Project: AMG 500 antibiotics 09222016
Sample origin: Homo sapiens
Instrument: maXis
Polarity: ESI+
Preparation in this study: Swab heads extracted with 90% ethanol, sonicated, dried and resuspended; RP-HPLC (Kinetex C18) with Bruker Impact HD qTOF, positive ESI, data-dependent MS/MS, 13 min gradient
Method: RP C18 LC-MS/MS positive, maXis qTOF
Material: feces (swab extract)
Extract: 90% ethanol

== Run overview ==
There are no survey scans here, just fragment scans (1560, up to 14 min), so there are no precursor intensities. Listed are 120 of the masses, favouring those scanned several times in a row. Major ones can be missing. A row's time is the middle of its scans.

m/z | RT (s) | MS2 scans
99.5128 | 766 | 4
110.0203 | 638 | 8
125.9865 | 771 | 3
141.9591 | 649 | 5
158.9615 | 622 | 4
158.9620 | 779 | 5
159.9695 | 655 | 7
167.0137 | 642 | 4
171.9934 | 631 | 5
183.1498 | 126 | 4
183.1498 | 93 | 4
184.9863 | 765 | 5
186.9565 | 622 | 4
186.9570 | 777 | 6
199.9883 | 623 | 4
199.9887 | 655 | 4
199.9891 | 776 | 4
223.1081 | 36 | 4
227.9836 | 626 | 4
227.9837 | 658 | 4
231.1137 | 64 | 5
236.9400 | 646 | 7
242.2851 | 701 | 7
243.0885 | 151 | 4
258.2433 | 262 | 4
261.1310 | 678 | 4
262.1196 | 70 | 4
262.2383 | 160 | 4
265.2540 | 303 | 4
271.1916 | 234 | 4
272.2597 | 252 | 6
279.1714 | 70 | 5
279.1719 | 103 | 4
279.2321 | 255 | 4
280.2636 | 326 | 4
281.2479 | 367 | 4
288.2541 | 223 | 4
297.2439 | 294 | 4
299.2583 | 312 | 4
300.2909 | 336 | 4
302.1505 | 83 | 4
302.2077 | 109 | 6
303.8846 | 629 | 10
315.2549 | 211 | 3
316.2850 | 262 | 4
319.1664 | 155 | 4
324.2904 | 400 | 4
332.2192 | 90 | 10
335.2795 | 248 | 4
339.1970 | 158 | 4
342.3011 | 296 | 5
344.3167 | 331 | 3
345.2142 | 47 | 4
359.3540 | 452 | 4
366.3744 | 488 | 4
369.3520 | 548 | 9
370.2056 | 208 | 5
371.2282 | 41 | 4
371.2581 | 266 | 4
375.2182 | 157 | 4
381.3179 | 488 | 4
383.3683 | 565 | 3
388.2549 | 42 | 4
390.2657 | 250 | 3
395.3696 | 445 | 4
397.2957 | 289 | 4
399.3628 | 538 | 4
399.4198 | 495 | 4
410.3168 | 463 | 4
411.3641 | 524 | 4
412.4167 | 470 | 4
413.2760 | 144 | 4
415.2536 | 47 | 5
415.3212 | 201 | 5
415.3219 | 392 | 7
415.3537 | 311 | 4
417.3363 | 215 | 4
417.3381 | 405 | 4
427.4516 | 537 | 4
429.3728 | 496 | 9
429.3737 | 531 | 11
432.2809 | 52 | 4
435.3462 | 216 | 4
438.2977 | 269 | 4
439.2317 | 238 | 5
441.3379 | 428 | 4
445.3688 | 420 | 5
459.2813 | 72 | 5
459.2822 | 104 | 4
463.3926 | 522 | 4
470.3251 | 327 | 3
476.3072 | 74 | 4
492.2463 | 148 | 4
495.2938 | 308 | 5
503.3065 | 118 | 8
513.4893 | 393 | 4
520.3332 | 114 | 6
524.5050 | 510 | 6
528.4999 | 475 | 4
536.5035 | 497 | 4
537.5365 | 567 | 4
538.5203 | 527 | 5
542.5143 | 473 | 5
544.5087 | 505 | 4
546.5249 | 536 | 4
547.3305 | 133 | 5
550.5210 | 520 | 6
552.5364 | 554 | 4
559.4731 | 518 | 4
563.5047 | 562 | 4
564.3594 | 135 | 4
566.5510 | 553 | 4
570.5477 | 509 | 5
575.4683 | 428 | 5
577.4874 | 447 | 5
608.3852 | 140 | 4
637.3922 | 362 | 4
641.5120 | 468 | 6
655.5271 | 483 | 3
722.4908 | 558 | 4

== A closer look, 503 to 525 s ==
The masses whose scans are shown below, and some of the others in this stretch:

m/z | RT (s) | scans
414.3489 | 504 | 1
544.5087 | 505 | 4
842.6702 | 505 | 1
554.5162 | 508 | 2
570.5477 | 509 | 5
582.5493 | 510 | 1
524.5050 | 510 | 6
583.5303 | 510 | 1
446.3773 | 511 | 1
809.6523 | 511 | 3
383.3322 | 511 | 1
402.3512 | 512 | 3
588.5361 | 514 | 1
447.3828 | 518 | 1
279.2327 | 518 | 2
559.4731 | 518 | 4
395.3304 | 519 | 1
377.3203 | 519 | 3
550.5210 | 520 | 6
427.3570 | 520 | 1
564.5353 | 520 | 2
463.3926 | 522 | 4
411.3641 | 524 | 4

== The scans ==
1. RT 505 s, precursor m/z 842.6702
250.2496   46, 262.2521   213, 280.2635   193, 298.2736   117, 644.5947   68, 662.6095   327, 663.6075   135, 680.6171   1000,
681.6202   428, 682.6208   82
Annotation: Tentatively the lipid HexCer 42:2;O4 (C48H91NO10, [M+H]+). Confidence 0.61.
Fragment ions:
- 262.2521 C18H32N+
- 280.2635 C18H34NO+
- 298.2736 C18H36NO2+
- 662.6095 C42H80NO4+
- 663.6075 C46H79O2+
- 680.6171 C42H82NO5+

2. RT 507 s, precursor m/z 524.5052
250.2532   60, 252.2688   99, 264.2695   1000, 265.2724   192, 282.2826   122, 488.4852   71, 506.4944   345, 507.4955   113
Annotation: Tentatively the lipid Cer 33:1;O2 (C33H65NO3, [M+H]+). Confidence 0.63.
Fragment ions:
- 250.2532 C17H32N+
- 252.2688 C17H34N+
- 264.2695 C18H34N+
- 488.4852 C33H62NO+ loss of 2 H2O
- 506.4944 C33H64NO2+ loss of H2O

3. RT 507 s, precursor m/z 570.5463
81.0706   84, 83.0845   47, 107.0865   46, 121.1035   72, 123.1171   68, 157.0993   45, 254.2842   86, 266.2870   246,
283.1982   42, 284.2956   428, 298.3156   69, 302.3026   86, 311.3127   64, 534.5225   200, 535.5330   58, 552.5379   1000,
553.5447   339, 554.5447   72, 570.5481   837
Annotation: Tentatively the lipid Cer 35:0;O3 (C35H71NO4, [M+H]+). Confidence 0.51.
Fragment ions:
- 81.0706 C6H9+
- 83.0845 C6H11+
- 107.0865 C8H11+
- 123.1171 C9H15+
- 254.2842 C17H36N+
- 284.2956 C18H38NO+
- 534.5225 C35H68NO2+ loss of 2 H2O
- 552.5379 C35H70NO3+ loss of H2O
- 570.5481 C35H72NO4+ (precursor)

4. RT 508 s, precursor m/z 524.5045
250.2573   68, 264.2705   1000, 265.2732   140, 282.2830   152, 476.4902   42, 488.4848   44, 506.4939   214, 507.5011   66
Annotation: Tentatively the lipid Cer 33:1;O2 (C33H65NO3, [M+H]+). Confidence 0.63.
Fragment ions:
- 264.2705 C18H34N+
- 488.4848 C33H62NO+ loss of 2 H2O
- 506.4939 C33H64NO2+ loss of H2O

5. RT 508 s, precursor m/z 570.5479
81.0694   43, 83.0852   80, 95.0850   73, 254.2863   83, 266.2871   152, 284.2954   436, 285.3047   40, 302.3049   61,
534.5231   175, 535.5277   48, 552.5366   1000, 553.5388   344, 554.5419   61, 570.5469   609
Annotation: Tentatively the lipid Cer 35:0;O3 (C35H71NO4, [M+H]+). Confidence 0.52.
Fragment ions:
- 81.0694 C6H9+
- 83.0852 C6H11+
- 95.0850 C7H11+
- 254.2863 C17H36N+
- 284.2954 C18H38NO+
- 302.3049 C18H40NO2+
- 534.5231 C35H68NO2+ loss of 2 H2O
- 552.5366 C35H70NO3+ loss of H2O
- 570.5469 C35H72NO4+ (precursor)

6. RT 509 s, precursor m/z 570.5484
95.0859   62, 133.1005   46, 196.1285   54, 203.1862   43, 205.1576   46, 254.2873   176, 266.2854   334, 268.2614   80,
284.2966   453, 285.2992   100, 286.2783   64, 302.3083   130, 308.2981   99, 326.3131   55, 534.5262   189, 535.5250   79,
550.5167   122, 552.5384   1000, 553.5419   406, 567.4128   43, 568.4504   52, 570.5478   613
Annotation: Tentatively the lipid Cer 35:0;O3 (C35H71NO4, [M+H]+). Confidence 0.50.
Fragment ions:
- 95.0859 C7H11+
- 133.1005 C10H13+
- 205.1576 C14H21O+
- 266.2854 C18H36N+
- 284.2966 C18H38NO+
- 534.5262 C35H68NO2+ loss of 2 H2O
- 552.5384 C35H70NO3+ loss of H2O
- 570.5478 C35H72NO4+ (precursor)

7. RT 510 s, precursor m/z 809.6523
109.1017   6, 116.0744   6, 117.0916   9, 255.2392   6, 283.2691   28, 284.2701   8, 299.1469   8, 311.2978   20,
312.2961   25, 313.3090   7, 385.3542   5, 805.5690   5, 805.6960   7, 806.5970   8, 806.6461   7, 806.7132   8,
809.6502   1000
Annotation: Ion formula probably C46H90NaO9+. Another ion of the same compound would help confirm this.

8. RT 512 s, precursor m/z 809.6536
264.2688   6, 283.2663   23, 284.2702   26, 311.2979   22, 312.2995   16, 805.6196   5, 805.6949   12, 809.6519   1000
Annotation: Ion formula probably C46H90NaO9+. Another ion of the same compound would help confirm this.

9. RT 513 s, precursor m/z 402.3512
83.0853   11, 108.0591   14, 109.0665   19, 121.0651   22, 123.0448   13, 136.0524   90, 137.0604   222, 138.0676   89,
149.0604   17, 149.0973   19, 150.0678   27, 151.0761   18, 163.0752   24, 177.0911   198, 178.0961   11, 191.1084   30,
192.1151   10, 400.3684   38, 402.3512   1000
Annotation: Low-mass fragments fit 149.0973 C10H13O+, 123.0448 C7H7O2+.

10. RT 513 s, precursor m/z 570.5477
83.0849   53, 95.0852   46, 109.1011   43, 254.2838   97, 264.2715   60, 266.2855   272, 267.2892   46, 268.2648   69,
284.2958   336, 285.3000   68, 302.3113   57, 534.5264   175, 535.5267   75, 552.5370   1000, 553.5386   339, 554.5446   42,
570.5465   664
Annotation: Tentatively the lipid Cer 35:0;O3 (C35H71NO4, [M+H]+). Confidence 0.52.
Fragment ions:
- 83.0849 C6H11+
- 95.0852 C7H11+
- 109.1011 C8H13+
- 254.2838 C17H36N+
- 266.2855 C18H36N+
- 268.2648 C17H34NO+
- 284.2958 C18H38NO+
- 534.5264 C35H68NO2+ loss of 2 H2O
- 552.5370 C35H70NO3+ loss of H2O
- 570.5465 C35H72NO4+ (precursor)

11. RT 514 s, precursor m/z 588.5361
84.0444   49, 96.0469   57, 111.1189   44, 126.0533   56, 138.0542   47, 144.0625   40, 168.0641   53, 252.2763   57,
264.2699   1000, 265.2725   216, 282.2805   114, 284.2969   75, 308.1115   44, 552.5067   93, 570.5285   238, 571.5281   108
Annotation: C38H70NO3+; most likely C38H69NO3 as [M+H]+. No structure assigned. Confidence 0.94. Likely class: Sphingolipids.
Fragment ions:
- 84.0444 C4H6NO+
- 138.0542 C7H8NO2+
- 264.2699 C18H34N+
- 282.2805 C18H36NO+
- 284.2969 C18H38NO+
- 570.5285 C38H68NO2+ loss of H2O

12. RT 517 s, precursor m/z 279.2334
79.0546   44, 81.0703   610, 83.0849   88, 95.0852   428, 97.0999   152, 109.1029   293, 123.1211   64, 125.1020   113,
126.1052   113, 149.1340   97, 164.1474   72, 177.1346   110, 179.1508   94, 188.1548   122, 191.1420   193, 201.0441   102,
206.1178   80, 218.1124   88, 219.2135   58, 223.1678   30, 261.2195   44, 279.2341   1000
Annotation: Ion formula probably C18H31O2+. Confidence 0.87.
Fragment ions:
- 79.0546 C6H7+
- 81.0703 C6H9+
- 83.0849 C6H11+
- 95.0852 C7H11+
- 191.1420 C13H19O+ loss of C5H12O
- 223.1678 C14H23O2+ loss of C4H8
- 261.2195 C18H29O+ loss of H2O
- 279.2341 C18H31O2+ (precursor)

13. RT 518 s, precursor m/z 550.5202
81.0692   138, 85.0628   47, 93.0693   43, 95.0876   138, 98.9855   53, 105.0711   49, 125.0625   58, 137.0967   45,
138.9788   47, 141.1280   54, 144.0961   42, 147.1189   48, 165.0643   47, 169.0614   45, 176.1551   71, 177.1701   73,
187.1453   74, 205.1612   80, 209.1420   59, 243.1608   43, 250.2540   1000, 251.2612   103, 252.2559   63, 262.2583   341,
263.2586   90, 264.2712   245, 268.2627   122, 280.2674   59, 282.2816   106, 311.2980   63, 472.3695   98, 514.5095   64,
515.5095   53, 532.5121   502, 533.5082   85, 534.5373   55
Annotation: C35H68NO3+; most likely C35H67NO3 as [M+H]+. No structure assigned. Confidence 0.86. Likely class: Sphingolipids.
Fragment ions:
- 81.0692 C6H9+
- 93.0693 C7H9+
- 105.0711 C8H9+
- 137.0967 C9H13O+
- 141.1280 C9H17O+
- 250.2540 C17H32N+
- 268.2627 C17H34NO+
- 282.2816 C18H36NO+
- 532.5121 C35H66NO2+ loss of H2O

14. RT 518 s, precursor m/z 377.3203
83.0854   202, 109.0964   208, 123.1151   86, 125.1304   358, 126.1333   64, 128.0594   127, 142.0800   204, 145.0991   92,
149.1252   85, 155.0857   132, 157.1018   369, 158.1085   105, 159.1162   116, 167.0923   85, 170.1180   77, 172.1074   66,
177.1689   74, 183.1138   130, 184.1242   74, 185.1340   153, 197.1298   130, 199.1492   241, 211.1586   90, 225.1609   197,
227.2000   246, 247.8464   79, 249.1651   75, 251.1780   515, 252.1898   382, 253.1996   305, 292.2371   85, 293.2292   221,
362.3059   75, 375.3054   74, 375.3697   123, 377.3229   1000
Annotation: Ion formula probably C28H41+. A better scan would help confirm this.

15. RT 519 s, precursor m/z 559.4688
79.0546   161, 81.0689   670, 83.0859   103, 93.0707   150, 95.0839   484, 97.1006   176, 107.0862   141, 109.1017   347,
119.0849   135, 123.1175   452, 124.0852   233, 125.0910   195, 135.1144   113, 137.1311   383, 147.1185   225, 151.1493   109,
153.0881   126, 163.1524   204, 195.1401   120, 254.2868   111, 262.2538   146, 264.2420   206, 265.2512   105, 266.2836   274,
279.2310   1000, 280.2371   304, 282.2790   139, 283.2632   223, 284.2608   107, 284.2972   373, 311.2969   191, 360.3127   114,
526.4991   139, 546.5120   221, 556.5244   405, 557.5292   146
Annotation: Ion formula probably C36H63O4+. A better scan would help confirm this.

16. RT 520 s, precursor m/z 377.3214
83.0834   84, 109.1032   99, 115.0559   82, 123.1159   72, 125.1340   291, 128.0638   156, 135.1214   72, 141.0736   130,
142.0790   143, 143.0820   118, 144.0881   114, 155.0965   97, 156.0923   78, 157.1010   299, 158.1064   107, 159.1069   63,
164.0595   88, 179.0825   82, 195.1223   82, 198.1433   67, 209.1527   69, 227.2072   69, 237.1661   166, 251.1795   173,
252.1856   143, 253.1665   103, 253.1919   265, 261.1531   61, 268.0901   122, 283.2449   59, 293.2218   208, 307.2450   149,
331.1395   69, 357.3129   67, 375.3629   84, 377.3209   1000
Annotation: The ion is C28H41+. A better scan would help confirm this.

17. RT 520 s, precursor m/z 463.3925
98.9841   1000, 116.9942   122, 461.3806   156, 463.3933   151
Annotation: Ion formula probably C26H56O4P+. Confidence 0.51.
Fragment ions:
- 98.9841 H4O4P+
- 463.3933 C26H56O4P+ (precursor)

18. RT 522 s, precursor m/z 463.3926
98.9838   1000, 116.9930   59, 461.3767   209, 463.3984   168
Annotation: Ion formula probably C26H56O4P+. Confidence 0.51.
Fragment ions:
- 98.9838 H4O4P+

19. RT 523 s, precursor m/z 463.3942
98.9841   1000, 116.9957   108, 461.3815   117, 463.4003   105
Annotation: Ion formula probably C26H56O4P+. Confidence 0.51.
Fragment ions:
- 98.9841 H4O4P+

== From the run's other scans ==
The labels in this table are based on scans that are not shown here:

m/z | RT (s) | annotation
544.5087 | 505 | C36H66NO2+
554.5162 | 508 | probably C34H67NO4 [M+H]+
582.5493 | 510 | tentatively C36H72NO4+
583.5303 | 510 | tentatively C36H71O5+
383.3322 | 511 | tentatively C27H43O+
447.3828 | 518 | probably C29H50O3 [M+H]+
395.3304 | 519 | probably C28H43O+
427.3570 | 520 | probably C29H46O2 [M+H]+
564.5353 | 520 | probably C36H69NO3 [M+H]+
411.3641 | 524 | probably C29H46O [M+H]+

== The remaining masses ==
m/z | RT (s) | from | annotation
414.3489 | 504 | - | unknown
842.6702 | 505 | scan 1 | tentatively HexCer 42:2;O4, C48H91NO10 [M+H]+
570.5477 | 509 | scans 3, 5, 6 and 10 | tentatively Cer 35:0;O3, C35H71NO4 [M+H]+
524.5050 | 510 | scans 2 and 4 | tentatively Cer 33:1;O2, C33H65NO3 [M+H]+
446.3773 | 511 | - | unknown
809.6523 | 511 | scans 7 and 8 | tentatively C46H90NaO9+
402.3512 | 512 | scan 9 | unknown
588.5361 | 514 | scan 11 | probably C38H69NO3 [M+H]+
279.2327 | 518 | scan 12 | tentatively C18H31O2+
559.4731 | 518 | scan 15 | tentatively C36H63O4+
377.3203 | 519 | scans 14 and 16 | tentatively C28H41+
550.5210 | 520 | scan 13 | probably C35H67NO3 [M+H]+
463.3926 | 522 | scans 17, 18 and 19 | tentatively C26H56O4P+